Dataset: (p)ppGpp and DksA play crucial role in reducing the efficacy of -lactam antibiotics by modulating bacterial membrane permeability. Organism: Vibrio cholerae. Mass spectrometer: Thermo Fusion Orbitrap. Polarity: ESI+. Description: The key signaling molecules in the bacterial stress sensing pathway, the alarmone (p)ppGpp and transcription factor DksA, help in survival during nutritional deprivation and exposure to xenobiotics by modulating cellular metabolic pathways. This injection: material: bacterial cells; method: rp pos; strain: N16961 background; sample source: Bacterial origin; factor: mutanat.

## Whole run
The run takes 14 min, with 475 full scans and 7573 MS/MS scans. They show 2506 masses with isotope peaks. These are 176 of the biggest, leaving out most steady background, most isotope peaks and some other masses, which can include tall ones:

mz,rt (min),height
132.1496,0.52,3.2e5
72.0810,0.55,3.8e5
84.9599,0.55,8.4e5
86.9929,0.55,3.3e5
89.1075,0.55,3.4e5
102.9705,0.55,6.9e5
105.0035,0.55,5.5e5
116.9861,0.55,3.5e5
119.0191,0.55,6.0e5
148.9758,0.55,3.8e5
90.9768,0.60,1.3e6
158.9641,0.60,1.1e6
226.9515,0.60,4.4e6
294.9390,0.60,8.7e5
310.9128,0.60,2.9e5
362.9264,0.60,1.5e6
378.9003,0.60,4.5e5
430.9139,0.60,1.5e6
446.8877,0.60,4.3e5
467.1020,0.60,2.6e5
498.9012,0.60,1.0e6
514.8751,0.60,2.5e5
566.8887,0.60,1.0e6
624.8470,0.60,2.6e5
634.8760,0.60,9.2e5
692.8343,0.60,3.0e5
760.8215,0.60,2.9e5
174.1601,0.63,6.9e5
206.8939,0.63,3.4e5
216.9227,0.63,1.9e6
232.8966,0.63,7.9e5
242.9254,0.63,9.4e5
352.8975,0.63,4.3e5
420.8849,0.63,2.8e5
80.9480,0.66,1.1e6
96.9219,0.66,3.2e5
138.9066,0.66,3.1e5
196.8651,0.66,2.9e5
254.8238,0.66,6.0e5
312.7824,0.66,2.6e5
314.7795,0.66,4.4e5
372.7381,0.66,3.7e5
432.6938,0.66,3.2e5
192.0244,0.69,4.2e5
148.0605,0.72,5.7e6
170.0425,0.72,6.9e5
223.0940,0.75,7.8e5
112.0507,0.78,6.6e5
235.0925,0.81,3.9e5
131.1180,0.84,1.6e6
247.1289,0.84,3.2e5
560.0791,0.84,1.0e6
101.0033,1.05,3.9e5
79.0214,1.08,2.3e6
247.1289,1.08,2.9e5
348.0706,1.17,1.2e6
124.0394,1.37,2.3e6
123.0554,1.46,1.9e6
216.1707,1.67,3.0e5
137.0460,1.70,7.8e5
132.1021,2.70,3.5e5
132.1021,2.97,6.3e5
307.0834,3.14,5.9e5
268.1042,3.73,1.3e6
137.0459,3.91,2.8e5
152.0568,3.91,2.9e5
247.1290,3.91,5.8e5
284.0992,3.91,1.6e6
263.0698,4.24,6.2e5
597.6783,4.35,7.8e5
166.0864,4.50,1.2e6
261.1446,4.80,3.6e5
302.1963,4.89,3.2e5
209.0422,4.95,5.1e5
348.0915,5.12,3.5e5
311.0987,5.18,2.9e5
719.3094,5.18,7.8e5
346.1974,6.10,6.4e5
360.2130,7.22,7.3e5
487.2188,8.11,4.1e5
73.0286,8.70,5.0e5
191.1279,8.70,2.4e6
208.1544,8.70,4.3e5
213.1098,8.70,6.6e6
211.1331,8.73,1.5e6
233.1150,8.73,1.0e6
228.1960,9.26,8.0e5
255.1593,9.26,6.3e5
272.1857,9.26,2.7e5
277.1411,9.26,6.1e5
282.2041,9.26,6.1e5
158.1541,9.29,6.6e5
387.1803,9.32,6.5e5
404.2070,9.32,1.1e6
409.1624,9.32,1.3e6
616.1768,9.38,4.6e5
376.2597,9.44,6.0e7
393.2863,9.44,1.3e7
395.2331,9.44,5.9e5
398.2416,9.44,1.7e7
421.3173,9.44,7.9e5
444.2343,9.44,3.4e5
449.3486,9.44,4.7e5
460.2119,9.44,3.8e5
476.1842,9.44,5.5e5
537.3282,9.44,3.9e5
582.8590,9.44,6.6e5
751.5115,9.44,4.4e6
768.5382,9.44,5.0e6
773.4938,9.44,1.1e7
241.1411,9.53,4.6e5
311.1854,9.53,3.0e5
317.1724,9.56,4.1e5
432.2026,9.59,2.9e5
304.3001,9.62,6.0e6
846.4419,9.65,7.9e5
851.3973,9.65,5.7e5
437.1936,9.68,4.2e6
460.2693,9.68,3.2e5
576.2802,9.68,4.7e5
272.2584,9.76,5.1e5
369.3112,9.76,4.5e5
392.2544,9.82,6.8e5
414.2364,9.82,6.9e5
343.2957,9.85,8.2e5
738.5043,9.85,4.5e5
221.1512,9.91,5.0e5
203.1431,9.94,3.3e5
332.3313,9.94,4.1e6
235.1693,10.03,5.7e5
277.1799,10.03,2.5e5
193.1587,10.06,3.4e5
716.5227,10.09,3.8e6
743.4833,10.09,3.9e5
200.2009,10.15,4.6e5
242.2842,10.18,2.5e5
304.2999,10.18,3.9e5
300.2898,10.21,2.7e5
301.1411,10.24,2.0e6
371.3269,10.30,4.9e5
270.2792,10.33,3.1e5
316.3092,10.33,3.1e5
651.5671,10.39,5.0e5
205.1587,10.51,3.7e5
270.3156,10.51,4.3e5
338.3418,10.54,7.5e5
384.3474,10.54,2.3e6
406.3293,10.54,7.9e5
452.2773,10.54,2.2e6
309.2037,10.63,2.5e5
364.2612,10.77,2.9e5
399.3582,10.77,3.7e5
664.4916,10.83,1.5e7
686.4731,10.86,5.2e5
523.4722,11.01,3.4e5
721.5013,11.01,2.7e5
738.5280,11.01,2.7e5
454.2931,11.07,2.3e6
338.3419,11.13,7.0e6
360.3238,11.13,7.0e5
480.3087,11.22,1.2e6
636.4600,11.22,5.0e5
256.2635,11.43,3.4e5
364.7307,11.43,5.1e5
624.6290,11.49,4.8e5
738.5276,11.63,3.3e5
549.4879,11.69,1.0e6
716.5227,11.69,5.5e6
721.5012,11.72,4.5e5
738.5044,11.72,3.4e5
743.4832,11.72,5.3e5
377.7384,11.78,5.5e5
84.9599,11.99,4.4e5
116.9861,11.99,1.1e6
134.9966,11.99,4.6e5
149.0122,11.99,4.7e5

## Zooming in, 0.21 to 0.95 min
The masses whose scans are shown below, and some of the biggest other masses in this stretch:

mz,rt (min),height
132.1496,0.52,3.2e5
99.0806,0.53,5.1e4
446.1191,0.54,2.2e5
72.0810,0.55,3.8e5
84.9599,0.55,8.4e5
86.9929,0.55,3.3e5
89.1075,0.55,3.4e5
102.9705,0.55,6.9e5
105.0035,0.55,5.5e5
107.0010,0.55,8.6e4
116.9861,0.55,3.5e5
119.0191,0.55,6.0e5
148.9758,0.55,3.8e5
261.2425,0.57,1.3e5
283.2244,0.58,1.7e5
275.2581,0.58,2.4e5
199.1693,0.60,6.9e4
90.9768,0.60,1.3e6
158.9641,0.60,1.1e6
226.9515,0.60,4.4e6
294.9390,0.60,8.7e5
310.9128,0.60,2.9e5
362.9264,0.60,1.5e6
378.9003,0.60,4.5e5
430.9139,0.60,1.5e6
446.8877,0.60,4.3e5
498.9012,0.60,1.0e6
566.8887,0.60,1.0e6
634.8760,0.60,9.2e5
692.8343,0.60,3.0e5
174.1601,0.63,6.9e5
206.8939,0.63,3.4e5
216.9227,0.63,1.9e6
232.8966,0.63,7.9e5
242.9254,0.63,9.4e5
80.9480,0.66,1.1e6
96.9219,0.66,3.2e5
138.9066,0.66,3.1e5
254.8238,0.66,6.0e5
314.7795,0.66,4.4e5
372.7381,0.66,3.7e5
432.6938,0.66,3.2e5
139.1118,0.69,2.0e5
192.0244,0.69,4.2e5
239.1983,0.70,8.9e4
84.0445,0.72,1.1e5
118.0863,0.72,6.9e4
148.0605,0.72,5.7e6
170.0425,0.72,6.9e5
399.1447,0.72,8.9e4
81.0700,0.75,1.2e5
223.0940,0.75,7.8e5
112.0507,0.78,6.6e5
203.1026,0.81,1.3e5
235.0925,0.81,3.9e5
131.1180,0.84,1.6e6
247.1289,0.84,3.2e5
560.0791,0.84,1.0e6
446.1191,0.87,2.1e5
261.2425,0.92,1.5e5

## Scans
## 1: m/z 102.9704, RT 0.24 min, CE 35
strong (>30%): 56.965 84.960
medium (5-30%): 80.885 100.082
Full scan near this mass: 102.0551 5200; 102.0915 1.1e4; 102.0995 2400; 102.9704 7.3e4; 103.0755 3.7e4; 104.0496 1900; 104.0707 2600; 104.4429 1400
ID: Likely inorganic or metal-containing ion.

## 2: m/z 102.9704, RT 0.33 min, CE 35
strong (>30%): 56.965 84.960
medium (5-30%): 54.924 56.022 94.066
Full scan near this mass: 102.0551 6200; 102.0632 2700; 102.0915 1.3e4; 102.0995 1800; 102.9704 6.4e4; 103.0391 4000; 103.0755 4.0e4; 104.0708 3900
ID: Likely inorganic or metal-containing ion.

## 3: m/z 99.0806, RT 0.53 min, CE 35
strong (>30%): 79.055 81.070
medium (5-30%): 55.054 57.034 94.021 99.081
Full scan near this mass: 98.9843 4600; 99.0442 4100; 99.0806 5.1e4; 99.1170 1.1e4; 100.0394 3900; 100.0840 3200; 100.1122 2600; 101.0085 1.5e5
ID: Likely formula C6H10O ([M+H]+, ion C6H11O+).
Possible structures for C6H10O [M+H]+ (probability):
- Cyclohexanone, O=C1CCCCC1, p=0.21
- 3-methylcyclopentanone, CC1CCC(=O)C1, p=0.08
- 4-hexen-3-one, CC=CC(=O)CC, p=0.07
- something else, p=0.64
Peaks:
- 99.081 precursor
- 81.070 C6H9+ loss of H2O
- 57.034 C3H5O+ loss of C3H6
- 55.054 C4H7+ loss of C2H4O

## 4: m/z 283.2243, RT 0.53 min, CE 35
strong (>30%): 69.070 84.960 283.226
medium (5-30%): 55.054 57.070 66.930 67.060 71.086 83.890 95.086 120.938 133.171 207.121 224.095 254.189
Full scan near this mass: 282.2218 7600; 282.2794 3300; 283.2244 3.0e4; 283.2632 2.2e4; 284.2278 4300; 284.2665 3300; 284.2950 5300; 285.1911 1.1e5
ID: Composition C15H32NaO3+; not identified further. Another ion of the same compound would help confirm this.

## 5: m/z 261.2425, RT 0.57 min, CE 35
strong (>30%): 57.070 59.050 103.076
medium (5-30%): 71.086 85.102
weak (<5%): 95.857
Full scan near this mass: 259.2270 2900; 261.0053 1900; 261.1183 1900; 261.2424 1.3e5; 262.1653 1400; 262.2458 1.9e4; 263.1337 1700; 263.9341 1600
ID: Likely formula C15H32O3 ([M+H]+, ion C15H33O3+). Class: Organooxygen compounds.
Possible structures for C15H32O3 [M+H]+ (probability):
- 1-[2-(2-methoxyethoxy)ethoxy]decane, CCCCCCCCCCOCCOCCOC, p=0.45
- something else, p=0.55
Peaks:
- 103.076 C5H11O2+ loss of C10H22O
- 85.102 C6H13+ loss of C9H20O3
- 71.086 C5H11+ loss of C10H22O3
- 59.050 C3H7O+
- 57.070 C4H9+

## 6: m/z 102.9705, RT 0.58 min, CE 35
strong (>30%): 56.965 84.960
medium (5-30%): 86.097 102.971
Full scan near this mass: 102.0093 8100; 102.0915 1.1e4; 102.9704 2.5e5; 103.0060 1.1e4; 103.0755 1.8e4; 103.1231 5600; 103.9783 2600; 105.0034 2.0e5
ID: Likely inorganic or metal-containing ion.

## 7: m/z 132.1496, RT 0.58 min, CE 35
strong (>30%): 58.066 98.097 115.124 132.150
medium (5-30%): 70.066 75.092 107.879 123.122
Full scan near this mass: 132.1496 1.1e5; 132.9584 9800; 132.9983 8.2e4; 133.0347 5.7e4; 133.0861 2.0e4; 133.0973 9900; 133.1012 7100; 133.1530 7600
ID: Composition C6H18N3+; not identified further. Class: Organonitrogen compounds.
Peaks:
- 132.150 precursor
- 115.124 C6H15N2+ loss of NH3
- 75.092 C3H11N2+ loss of C3H7N
- 70.066 C4H8N+
- 58.066 C3H8N+ loss of C3H10N2

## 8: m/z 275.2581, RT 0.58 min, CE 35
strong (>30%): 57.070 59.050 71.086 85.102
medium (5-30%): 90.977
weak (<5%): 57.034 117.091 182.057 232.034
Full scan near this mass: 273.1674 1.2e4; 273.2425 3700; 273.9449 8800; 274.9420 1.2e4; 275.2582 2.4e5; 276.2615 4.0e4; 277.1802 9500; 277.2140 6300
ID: Likely formula C16H34O3 ([M+H]+, ion C16H35O3+).
Possible structures for C16H34O3 [M+H]+ (probability):
- 1-(1-decoxypropan-2-yloxy)propan-2-ol, CCCCCCCCCCOCC(C)OCC(C)O, p=0.11
- CC(C)CCCC(C)CCOCC(C)OCC(C)O (in silico), p=0.08
- something else, p=0.81
Peaks:
- 117.091 C6H13O2+ loss of C10H22O
- 85.102 C6H13+ loss of C10H22O3
- 71.086 C5H11+
- 59.050 C3H7O+
- 57.070 C4H9+

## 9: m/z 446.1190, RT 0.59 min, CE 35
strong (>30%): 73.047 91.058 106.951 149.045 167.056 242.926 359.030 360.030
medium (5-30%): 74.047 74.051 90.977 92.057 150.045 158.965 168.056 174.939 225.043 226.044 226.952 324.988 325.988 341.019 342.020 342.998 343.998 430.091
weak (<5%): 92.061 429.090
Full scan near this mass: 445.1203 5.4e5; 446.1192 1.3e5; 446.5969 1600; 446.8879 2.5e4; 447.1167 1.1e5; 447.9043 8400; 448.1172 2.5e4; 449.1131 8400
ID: Likely siloxane background ion.

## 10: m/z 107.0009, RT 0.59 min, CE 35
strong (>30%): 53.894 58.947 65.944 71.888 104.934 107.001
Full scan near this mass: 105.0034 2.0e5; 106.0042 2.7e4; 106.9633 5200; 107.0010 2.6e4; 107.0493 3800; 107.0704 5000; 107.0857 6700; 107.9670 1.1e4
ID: Likely inorganic or metal-containing ion. The spectrum may be mixed.

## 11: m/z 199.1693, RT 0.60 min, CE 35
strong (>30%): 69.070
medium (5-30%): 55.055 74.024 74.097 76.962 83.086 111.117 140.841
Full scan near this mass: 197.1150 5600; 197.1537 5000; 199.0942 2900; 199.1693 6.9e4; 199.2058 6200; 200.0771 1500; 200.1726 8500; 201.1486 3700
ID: Likely formula C12H22O2 ([M+H]+, ion C12H23O2+).
Peaks:
- 111.117 C8H15+ loss of C4H8O2
- 83.086 C6H11+ loss of C6H12O2
- 69.070 C5H9+ loss of C7H14O2
- 55.055 C4H7+ loss of C8H16O2

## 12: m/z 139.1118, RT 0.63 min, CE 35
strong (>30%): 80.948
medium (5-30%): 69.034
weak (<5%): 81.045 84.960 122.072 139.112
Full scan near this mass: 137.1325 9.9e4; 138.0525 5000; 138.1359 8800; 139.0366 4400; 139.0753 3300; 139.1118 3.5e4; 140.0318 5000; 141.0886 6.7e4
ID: Best ion formula, uncertain: C9H15O+. Much of the strong signal is not assigned to this ion.

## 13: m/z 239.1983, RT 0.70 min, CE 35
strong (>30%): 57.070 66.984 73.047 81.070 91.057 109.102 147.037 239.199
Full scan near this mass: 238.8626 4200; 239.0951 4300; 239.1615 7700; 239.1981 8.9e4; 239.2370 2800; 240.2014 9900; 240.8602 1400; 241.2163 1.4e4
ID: Likely siloxane background ion. This scan alone may not settle the call.

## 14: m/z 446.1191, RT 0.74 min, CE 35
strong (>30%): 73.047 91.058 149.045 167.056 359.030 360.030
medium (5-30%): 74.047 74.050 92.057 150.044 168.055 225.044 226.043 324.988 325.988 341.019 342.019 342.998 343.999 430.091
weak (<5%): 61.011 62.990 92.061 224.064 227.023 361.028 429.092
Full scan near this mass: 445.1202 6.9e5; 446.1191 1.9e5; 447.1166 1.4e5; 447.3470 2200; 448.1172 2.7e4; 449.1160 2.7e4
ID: Likely siloxane background ion.

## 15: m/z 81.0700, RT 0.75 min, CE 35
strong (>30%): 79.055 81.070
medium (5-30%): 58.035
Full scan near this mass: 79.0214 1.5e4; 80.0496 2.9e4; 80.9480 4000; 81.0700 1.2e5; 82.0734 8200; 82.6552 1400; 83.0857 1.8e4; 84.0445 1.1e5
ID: Composition C6H9+; not identified further. This scan alone may not settle the call.

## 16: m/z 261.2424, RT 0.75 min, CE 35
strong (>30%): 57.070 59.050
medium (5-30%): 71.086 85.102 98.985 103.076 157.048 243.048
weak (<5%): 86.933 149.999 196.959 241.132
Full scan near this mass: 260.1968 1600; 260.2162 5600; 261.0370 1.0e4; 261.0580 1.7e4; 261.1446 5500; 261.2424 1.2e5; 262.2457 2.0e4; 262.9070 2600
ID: Tentatively 1-[2-(2-methoxyethoxy)ethoxy]decane, CCCCCCCCCCOCCOCCOC or a related isomer (C15H32O3, [M+H]+). Class: Organooxygen compounds.
Peaks:
- 103.076 C5H11O2+ loss of C10H22O
- 85.102 C6H13+ loss of C9H20O3
- 71.086 C5H11+ loss of C10H22O3
- 59.050 C3H7O+
- 57.070 C4H9+

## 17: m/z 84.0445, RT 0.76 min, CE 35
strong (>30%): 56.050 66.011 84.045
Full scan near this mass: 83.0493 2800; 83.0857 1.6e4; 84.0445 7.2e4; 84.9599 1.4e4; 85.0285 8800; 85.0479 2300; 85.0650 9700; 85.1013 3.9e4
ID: Composition C4H6NO+; not identified further. May be an in-source fragment.
Peaks:
- 84.045 precursor
- 56.050 C3H6N+ loss of CO

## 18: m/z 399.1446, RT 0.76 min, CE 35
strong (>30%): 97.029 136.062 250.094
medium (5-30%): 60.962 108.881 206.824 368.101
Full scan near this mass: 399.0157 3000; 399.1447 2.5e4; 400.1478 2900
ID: Composition C15H23N6O5S+; not identified further. Class: 5'-deoxyribonucleosides.
Peaks:
- 250.094 C10H12N5O3+ loss of C5H11NO2S
- 97.029 C5H5O2+

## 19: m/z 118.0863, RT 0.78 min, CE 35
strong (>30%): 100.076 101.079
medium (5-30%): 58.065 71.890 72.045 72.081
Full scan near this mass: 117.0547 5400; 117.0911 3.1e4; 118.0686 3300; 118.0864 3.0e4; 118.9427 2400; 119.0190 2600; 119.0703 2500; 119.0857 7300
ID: Composition C5H12NO2+; not identified further.
Peaks:
- 100.076 C5H10NO+ loss of H2O
- 72.081 C4H10N+ loss of CH2O2
- 72.045 C3H6NO+ loss of C2H6O
- 58.065 C3H8N+ loss of C2H4O2

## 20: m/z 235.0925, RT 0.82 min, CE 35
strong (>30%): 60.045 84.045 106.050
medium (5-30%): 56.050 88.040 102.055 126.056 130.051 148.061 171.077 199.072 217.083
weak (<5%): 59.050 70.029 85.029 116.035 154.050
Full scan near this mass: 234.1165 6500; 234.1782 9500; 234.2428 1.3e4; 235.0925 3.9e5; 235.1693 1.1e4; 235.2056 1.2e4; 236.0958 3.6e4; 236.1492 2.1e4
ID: Composition C8H15N2O6+; not identified further. Class: Carboxylic acids and derivatives.
Peaks:
- 217.083 C8H13N2O5+ loss of H2O
- 199.072 C8H11N2O4+ loss of 2 H2O
- 171.077 C7H11N2O3+ loss of CH2O2 + H2O
- 148.061 C5H10NO4+ loss of C3H5NO2
- 130.051 C5H8NO3+ loss of C3H7NO3
- 126.056 C6H8NO2+ loss of C2H7NO4
- 116.035 C4H6NO3+ loss of C4H9NO3
- 106.050 C3H8NO3+ loss of C5H7NO3
- 102.055 C4H8NO2+ loss of C4H7NO4
- 88.040 C3H6NO2+ loss of C5H9NO4
- 84.045 C4H6NO+ loss of C4H9NO5
- 60.045 C2H6NO+ loss of C6H9NO5
- 56.050 C3H6N+ loss of C5H9NO6

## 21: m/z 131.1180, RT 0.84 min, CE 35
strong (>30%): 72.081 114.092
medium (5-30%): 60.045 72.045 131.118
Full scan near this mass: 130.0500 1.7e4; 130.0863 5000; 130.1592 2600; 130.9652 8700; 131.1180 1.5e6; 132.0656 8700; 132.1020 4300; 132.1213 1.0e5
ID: Composition C6H15N2O+; not identified further. Class: Carboximidic acids and derivatives.
Peaks:
- 131.118 precursor
- 114.092 C6H12NO+ loss of NH3
- 72.081 C4H10N+ loss of C2H5NO
- 72.045 C3H6NO+ loss of C3H9N
- 60.045 C2H6NO+ loss of C4H9N

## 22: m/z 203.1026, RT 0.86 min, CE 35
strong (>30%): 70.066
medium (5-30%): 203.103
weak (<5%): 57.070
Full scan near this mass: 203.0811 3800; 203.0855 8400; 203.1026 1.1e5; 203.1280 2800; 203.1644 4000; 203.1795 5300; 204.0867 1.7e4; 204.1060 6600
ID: Composition C8H15N2O4+; not identified further. Class: Carboxylic acids and derivatives.
Peaks:
- 203.103 precursor
- 70.066 C4H8N+ loss of C4H7NO4

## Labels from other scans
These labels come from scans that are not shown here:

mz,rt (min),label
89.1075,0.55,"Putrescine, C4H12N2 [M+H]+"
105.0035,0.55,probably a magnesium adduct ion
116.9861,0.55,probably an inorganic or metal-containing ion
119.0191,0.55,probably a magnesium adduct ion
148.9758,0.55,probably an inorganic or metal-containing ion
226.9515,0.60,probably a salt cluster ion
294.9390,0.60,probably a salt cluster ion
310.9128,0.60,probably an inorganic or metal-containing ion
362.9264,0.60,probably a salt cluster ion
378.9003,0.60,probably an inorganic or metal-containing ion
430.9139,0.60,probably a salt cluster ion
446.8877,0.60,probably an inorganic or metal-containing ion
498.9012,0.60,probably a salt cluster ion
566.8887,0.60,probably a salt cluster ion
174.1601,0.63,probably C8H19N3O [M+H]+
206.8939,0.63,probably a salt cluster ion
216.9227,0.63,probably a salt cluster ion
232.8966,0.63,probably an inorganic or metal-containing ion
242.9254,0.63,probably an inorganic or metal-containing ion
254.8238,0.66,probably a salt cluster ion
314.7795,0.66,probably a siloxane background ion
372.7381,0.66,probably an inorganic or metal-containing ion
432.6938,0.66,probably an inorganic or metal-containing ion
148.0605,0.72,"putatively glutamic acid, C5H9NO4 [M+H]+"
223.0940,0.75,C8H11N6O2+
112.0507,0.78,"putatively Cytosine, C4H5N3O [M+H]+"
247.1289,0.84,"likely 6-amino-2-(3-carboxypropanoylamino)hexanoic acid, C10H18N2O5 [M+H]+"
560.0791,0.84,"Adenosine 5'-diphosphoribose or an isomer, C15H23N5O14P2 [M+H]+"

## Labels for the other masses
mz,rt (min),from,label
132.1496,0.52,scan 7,C6H18N3+
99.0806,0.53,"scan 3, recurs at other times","probably C6H10O [M+H]+ (perhaps background, or a peak's tail)"
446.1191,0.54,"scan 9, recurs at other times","probably a siloxane background ion (perhaps background, or a peak's tail)"
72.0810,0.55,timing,probably [M+H-NH3]+ of the molecule that gives 89.1075 (Putrescine)
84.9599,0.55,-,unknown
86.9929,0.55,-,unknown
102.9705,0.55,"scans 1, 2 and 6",probably an inorganic or metal-containing ion
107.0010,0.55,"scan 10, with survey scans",probably an isotope peak of 105.0035
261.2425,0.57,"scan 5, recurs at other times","probably C15H32O3 [M+H]+ (perhaps background, or a peak's tail)"
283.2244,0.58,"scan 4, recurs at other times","probably C15H32NaO3+ (perhaps background, or a peak's tail)"
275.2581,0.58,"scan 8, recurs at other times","probably C16H34O3 [M+H]+ (perhaps background, or a peak's tail)"
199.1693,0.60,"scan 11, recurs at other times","probably C12H22O2 [M+H]+ (perhaps background, or a peak's tail)"
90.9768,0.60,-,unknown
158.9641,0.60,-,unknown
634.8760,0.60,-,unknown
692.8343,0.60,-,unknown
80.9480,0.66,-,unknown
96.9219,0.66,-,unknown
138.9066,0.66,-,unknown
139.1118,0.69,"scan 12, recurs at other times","tentatively C9H15O+ (the spectrum may be mixed) (perhaps background, or a peak's tail)"
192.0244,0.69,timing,probably [M+2Na-H]+ of the molecule that gives 148.0605 (putatively glutamic acid)
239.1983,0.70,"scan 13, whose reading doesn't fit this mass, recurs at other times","unknown (perhaps background, or a peak's tail)"
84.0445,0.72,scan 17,probably C4H6NO+
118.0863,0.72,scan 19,C5H12NO2+
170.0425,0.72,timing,probably [M+Na]+ of the molecule that gives 148.0605 (putatively glutamic acid)
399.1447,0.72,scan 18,C15H23N6O5S+
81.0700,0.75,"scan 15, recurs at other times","probably C6H9+ (perhaps background, or a peak's tail)"
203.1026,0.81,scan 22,C8H15N2O4+
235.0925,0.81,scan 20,C8H15N2O6+
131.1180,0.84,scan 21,C6H15N2O+
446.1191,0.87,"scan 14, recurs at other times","probably a siloxane background ion (perhaps background, or a peak's tail)"
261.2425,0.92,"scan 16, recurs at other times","tentatively 1-[2-(2-methoxyethoxy)ethoxy]decane or an isomer, C15H32O3 [M+H]+, usually a lab contaminant (perhaps background, or a peak's tail)"

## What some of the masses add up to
- At 0.55 min, 2 masses probably come from one molecule, Putrescine (C4H12N2): 89.1075 [M+H]+ and 72.0810 [M+H-NH3]+.
- At 0.72 min, 3 masses probably come from one molecule, putatively glutamic acid (C5H9NO4): 148.0605 [M+H]+, 170.0425 [M+Na]+ and 192.0244 [M+2Na-H]+.